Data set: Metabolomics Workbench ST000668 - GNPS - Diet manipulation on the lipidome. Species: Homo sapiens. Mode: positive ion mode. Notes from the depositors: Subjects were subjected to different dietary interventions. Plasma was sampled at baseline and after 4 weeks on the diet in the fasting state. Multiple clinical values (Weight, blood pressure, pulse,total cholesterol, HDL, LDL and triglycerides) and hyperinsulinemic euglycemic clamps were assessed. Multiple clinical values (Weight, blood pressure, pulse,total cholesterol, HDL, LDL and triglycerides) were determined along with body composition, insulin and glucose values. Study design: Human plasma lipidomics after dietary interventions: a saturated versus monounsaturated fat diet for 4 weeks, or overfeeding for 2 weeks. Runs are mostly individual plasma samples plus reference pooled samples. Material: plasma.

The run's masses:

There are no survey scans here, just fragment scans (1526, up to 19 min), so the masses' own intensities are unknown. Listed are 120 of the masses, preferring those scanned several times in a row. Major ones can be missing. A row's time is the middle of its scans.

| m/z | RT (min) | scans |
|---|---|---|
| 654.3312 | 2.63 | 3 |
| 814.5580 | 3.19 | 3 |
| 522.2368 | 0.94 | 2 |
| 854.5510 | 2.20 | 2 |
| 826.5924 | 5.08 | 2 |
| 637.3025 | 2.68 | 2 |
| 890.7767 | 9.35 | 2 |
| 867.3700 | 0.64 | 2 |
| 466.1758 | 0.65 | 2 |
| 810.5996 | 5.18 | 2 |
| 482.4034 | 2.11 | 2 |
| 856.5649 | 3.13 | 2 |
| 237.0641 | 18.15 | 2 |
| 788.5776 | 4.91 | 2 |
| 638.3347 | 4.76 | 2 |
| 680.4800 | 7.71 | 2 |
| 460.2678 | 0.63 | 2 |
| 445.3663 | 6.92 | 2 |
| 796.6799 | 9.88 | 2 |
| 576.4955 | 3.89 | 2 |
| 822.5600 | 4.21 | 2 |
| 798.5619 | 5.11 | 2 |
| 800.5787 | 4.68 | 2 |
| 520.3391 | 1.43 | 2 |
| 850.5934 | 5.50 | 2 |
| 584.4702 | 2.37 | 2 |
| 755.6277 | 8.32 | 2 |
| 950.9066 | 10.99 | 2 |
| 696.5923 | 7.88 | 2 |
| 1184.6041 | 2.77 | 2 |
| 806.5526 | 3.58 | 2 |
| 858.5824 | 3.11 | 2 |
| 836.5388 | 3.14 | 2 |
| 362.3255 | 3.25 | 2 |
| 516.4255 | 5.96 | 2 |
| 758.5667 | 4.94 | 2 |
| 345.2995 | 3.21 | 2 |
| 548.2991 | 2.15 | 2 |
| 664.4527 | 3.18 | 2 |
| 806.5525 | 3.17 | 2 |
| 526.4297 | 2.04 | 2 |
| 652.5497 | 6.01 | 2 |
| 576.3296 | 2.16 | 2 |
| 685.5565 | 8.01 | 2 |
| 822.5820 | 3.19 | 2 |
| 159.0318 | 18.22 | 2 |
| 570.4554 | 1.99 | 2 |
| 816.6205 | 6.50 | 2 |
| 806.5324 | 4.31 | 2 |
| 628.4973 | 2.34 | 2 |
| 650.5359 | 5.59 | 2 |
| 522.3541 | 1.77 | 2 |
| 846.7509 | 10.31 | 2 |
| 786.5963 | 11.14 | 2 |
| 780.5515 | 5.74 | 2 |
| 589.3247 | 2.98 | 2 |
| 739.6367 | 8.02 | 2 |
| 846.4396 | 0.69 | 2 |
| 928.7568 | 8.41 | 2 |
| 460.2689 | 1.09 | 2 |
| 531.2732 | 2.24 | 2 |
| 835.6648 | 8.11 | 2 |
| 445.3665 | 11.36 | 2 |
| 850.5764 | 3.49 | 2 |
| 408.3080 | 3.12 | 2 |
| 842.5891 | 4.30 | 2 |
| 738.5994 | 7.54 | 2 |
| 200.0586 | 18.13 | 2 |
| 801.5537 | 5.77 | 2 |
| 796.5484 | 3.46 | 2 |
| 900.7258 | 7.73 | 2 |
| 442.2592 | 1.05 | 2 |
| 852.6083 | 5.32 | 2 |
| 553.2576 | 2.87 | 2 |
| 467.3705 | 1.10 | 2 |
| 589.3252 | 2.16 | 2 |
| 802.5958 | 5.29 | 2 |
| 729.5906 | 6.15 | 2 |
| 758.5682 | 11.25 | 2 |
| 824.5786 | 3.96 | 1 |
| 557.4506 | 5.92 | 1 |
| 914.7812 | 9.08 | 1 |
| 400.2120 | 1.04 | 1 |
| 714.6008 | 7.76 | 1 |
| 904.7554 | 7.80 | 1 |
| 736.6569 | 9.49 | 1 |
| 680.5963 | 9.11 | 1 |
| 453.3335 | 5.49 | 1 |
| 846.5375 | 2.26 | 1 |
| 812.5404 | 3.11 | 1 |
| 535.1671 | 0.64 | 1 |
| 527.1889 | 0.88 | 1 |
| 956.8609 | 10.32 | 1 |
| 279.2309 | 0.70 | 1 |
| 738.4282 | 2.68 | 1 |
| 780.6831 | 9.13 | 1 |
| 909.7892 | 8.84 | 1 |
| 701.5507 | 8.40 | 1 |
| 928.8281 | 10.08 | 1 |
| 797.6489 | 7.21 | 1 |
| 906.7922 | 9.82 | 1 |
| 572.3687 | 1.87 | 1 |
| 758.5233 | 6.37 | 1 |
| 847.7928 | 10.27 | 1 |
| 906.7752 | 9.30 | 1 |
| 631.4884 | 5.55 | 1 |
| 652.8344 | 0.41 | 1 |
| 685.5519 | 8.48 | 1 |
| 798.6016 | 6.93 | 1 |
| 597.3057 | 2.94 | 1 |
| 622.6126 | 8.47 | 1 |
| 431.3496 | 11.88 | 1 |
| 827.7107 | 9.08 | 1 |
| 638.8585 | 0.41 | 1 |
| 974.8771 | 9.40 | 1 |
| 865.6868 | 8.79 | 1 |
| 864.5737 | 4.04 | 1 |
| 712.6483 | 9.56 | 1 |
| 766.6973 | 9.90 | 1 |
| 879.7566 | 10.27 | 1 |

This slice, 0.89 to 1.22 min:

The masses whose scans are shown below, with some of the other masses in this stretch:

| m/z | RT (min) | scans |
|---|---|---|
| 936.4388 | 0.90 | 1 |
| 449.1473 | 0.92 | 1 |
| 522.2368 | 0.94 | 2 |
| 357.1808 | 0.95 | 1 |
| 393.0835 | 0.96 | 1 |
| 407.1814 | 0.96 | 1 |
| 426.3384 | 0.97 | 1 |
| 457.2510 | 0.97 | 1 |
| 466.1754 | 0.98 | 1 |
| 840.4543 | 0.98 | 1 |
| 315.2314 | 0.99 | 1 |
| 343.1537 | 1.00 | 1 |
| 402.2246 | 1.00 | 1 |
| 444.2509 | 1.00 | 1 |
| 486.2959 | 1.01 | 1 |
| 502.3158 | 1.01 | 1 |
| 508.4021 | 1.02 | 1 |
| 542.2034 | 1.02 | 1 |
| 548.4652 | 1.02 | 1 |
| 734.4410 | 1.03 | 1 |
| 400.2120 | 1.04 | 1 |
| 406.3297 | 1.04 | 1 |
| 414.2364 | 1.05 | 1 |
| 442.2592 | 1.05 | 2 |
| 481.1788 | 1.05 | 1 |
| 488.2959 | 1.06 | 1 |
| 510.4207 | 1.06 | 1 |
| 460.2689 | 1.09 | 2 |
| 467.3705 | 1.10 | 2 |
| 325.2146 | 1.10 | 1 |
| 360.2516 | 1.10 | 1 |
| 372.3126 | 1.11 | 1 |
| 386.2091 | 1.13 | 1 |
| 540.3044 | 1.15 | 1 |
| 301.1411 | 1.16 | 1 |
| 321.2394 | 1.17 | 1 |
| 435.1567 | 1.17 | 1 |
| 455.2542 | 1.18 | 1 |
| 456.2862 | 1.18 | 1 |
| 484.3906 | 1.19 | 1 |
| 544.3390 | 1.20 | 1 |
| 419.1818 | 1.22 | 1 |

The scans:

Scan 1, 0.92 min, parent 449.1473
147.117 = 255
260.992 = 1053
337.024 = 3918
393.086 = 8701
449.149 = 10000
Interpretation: Neutral losses: C4H8 to 393.086.

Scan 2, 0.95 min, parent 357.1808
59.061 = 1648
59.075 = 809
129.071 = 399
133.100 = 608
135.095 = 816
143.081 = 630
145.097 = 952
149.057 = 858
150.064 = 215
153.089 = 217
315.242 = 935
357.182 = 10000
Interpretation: By mass alone: 143.081 C6H11N2O2+, 59.061 C2H7N2+.

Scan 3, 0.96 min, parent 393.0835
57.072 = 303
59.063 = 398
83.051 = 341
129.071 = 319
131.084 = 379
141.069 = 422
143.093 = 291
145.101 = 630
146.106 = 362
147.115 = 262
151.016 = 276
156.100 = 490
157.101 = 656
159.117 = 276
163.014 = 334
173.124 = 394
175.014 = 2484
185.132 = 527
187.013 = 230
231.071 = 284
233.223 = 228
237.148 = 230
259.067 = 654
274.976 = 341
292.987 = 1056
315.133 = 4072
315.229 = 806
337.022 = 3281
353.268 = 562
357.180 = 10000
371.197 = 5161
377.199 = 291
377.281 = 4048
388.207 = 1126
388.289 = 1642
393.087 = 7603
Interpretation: Neutral losses: C4H8 to 337.022. By mass alone: 157.101 C12H13+, 145.101 C11H13+.

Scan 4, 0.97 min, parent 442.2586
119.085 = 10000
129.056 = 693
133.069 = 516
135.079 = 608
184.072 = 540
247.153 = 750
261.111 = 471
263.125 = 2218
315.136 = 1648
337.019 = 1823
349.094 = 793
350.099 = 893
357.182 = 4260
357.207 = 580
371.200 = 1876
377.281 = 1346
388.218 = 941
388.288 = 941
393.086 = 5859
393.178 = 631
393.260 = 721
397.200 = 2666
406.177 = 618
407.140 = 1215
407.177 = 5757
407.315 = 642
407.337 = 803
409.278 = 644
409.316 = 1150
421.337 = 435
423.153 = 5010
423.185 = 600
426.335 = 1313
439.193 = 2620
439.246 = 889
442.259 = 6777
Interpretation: Neutral losses: C2H7N to 397.200. By mass alone: 119.085 C9H11+.

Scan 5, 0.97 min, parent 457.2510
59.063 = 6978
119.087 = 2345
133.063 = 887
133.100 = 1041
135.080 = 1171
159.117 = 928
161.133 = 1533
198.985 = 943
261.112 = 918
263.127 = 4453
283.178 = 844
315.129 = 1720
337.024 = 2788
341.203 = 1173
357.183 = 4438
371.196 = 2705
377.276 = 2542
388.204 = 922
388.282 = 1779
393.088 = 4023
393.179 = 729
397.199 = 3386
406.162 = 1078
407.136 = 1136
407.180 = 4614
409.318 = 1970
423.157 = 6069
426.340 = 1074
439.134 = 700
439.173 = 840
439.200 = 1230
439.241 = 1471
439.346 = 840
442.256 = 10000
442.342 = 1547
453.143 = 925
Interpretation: Neutral losses: H2O to 439.241. By mass alone: 159.117 C12H15+.

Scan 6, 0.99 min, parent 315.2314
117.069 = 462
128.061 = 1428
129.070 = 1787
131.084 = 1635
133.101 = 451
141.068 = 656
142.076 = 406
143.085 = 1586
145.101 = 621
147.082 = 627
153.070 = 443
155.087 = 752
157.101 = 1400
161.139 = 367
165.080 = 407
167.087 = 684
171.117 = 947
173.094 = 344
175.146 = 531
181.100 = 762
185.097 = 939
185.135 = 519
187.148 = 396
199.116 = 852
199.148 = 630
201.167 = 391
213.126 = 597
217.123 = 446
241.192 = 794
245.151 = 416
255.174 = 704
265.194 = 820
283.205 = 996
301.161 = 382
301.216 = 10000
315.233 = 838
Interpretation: Best ion formula, uncertain: C21H31O2+. Confidence 0.87.
Peaks:
- 315.233 C21H31O2+ precursor
- 301.216 C20H29O2+ loss of CH2
- 283.205 C20H27O+ loss of CH4O
- 265.194 C20H25+
- 255.174 C18H23O+ loss of C3H8O
- 217.123 C14H17O2+ loss of C7H14
- 213.126 C15H17O+ loss of C6H14O
- 199.148 C15H19+ loss of C6H12O2
- 185.097 C13H13O+ loss of C8H18O
- 171.117 C13H15+ loss of C8H16O2
- 157.101 C12H13+ loss of C9H18O2
- 153.070 C12H9+
- 145.101 C11H13+ loss of C10H18O2
- 143.085 C11H11+ loss of C10H20O2
- 133.101 C10H13+ loss of C11H18O2
- 131.084 C10H11+ loss of C11H20O2
- 129.070 C10H9+ loss of C11H22O2
- 128.061 C10H8+•
- 117.069 C9H9+ loss of C12H22O2

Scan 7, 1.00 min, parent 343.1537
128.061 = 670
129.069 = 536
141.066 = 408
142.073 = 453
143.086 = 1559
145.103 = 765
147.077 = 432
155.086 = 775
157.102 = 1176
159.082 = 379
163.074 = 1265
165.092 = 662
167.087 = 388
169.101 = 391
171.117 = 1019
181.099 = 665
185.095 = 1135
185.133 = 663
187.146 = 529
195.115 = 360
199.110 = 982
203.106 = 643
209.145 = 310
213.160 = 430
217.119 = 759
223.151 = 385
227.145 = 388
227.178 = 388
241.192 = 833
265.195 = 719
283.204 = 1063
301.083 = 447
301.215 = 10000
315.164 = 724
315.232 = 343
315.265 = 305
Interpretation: Ion C20H23O5+, likely [M+H]+ of C20H22O5; structure open. Much of the strong signal is not assigned to this ion.

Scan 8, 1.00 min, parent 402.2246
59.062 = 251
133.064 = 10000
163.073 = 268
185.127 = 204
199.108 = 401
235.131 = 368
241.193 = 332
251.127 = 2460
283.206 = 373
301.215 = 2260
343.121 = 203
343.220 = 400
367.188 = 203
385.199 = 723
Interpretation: Best ion formula, uncertain: C23H32NO5+. Confidence 0.67.
Peaks:
- 385.199 C23H29O5+ loss of NH3
- 301.215 C20H29O2+ loss of C3H3NO3
- 251.127 C14H19O4+ loss of C9H13NO
- 133.064 C9H9O+

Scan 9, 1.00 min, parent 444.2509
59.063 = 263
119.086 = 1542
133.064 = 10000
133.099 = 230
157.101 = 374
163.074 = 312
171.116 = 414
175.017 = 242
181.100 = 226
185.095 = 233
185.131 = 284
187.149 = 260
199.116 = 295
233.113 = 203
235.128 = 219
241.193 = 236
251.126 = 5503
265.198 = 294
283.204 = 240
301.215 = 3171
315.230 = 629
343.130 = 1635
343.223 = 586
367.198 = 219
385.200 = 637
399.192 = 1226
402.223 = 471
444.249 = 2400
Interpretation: Tentative formulas, best first: C21H38N3O5S+ 0.09. Neutral losses: C2H7N to 399.192. By mass alone: 119.086 C9H11+.

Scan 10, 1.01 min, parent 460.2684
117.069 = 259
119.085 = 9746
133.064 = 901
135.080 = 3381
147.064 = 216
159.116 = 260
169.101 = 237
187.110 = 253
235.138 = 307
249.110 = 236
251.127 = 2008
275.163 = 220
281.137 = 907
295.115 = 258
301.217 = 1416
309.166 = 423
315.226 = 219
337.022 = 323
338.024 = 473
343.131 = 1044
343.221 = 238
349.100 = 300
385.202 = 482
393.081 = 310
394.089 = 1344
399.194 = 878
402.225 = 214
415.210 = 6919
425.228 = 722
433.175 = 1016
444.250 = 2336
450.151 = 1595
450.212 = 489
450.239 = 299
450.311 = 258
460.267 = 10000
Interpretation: Best ion formula, uncertain: C26H38NO6+. Confidence 0.57.
Peaks:
- 460.267 C26H38NO6+ precursor
- 444.250 C26H36O6+•
- 415.210 C24H31O6+ loss of C2H7N
- 385.202 C23H29O5+ loss of C3H9NO
- 301.217 C20H29O2+ loss of C6H9NO4
- 281.137 C15H21O5+ loss of C11H17NO
- 251.127 C14H19O4+
- 135.080 C9H11O+
- 133.064 C9H9O+
- 119.085 C9H11+

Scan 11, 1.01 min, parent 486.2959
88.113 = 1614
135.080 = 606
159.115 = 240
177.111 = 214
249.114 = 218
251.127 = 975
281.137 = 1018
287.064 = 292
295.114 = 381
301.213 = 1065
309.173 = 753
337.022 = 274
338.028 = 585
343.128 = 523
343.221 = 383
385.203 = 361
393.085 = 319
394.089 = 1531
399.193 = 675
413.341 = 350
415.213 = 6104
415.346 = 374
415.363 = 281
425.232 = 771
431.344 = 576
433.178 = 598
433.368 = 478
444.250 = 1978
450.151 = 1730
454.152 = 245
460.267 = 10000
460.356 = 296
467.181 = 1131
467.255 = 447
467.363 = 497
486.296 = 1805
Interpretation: Neutral losses: C3H6 to 444.250. By mass alone: 88.113 C5H14N+.

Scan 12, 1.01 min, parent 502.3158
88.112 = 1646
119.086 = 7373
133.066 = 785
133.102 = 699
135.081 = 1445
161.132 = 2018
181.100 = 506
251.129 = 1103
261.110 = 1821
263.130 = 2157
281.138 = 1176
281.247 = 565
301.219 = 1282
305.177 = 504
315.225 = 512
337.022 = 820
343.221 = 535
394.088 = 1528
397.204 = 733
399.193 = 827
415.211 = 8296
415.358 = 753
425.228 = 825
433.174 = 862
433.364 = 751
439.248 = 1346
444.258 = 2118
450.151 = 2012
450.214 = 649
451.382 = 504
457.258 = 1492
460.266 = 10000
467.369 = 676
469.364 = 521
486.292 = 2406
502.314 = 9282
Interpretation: Tentative formulas, best first: C29H44NO6+ 0.38. Neutral losses: C2H7N to 457.258. By mass alone: 161.132 C12H17+, 135.081 C9H11O+, 119.086 C9H11+, 88.112 C5H14N+.

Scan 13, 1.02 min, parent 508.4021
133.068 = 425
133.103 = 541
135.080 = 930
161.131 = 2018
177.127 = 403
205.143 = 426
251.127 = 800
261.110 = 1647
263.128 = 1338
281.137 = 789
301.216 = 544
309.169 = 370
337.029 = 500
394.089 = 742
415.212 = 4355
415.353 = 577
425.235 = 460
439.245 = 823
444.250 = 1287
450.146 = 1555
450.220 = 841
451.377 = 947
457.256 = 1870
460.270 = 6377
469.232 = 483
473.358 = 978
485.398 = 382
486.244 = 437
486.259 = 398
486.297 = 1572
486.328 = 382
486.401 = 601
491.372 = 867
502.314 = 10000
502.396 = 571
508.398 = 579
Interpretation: By mass alone: 161.131 C12H17+, 135.080 C9H11O+.

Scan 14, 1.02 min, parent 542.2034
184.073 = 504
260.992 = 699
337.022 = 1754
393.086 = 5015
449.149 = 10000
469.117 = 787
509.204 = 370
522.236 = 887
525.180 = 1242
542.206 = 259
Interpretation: Tentative formulas, best first: C25H36NO10S+ 0.13.

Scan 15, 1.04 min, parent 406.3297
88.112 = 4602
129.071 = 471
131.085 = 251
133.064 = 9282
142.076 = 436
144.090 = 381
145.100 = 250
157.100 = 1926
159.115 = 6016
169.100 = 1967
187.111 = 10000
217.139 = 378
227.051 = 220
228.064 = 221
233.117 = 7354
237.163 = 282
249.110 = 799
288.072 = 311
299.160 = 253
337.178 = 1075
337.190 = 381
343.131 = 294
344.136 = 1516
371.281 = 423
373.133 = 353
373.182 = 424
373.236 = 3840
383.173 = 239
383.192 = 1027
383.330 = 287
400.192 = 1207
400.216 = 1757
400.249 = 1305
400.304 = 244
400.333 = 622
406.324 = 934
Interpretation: Best ion formula, uncertain: C25H44NO3+.

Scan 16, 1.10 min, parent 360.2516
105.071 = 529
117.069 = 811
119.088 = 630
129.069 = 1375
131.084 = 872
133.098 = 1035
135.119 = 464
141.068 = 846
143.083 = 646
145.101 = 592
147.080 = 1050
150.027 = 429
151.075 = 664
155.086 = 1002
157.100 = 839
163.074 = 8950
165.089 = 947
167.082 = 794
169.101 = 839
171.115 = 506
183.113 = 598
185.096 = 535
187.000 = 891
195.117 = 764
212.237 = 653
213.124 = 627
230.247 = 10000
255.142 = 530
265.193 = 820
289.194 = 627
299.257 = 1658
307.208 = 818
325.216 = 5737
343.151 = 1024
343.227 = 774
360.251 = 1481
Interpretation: Best ion formula, uncertain: C22H34NO3+.

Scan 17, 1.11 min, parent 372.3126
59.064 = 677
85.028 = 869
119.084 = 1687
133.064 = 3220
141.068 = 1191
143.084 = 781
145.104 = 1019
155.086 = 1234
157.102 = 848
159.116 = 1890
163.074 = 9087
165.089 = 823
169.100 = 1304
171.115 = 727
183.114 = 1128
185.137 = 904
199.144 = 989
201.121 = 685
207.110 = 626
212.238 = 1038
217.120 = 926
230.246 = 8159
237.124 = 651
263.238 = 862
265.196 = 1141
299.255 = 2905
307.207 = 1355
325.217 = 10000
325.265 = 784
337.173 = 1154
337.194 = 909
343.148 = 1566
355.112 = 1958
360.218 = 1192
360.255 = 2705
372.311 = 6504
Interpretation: Best ion formula, uncertain: C21H42NO4+. A better scan would help confirm this. Much of the strong signal is not assigned to this ion.

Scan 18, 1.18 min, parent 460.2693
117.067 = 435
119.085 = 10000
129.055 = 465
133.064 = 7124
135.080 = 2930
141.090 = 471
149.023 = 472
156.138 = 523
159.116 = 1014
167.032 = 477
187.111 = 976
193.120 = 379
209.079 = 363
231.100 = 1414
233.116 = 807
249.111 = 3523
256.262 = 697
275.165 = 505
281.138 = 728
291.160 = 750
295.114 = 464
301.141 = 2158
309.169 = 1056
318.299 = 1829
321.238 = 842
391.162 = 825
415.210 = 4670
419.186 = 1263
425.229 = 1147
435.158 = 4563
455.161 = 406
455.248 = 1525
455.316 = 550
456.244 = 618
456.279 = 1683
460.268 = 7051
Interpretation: Ion C26H38NO6+, likely [M+NH4]+ of C26H34O6; structure open. A better scan would help confirm this. Confidence 0.83.
Peaks:
- 460.268 C26H38NO6+ precursor
- 425.229 C26H33O5+ loss of H2O + NH3
- 415.210 C24H31O6+ loss of C2H7N
- 309.169 C17H25O5+ loss of C9H13NO
- 301.141 C18H21O4+ loss of C8H17NO2
- 291.160 C17H23O4+ loss of C9H15NO2
- 281.138 C15H21O5+ loss of C11H17NO
- 275.165 C17H23O3+ loss of C9H15NO3
- 249.111 C14H17O4+
- 233.116 C14H17O3+
- 231.100 C14H15O3+
- 187.111 C13H15O+
- 159.116 C12H15+
- 156.138 C9H18NO+
- 149.023 C8H5O3+
- 141.090 C8H13O2+
- 135.080 C9H11O+
- 133.064 C9H9O+
- 129.055 C6H9O3+
- 119.085 C9H11+

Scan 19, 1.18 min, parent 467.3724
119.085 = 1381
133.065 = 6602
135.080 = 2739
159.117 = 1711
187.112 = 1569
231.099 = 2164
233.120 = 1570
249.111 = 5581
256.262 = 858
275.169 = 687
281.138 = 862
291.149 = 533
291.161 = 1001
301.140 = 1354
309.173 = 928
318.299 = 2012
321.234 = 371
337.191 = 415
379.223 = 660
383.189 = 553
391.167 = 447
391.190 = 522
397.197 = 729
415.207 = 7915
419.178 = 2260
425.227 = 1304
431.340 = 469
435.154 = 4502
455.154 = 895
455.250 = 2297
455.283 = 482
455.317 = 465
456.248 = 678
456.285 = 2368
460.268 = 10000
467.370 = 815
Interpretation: By mass alone: 159.117 C12H15+, 119.085 C9H11+.

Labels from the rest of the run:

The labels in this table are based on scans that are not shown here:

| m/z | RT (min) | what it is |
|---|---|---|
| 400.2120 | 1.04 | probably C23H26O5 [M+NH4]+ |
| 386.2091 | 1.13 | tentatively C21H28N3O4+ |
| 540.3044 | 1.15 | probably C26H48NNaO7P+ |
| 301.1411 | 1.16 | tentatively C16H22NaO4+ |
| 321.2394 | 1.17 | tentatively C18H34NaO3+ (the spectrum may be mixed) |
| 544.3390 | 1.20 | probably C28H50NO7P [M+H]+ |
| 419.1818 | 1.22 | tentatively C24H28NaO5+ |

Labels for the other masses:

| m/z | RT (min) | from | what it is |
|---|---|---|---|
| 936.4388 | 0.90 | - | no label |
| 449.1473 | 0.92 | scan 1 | no label |
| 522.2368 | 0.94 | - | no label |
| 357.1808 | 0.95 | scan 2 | no label |
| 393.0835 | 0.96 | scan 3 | no label |
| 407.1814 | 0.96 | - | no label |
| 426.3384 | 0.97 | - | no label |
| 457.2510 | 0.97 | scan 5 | no label |
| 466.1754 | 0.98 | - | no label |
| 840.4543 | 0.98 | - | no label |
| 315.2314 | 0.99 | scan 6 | tentatively C21H31O2+ |
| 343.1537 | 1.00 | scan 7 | probably C20H22O5 [M+H]+ (the spectrum may be mixed) |
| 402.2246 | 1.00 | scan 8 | tentatively C23H32NO5+ |
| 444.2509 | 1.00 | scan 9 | no label |
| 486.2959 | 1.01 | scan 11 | no label |
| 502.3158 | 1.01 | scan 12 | no label |
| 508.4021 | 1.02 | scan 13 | no label |
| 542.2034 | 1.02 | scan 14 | no label |
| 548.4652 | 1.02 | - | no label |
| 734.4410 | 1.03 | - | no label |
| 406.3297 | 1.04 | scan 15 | tentatively C25H44NO3+ |
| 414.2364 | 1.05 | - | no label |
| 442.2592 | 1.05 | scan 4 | no label |
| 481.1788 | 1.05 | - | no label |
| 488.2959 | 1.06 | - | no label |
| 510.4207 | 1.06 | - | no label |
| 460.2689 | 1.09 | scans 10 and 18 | probably C26H34O6 [M+NH4]+ |
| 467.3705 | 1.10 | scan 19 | no label |
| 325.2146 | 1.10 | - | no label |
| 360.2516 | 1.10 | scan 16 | tentatively C22H34NO3+ |
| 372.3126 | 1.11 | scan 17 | tentatively C21H42NO4+ (the spectrum may be mixed) |
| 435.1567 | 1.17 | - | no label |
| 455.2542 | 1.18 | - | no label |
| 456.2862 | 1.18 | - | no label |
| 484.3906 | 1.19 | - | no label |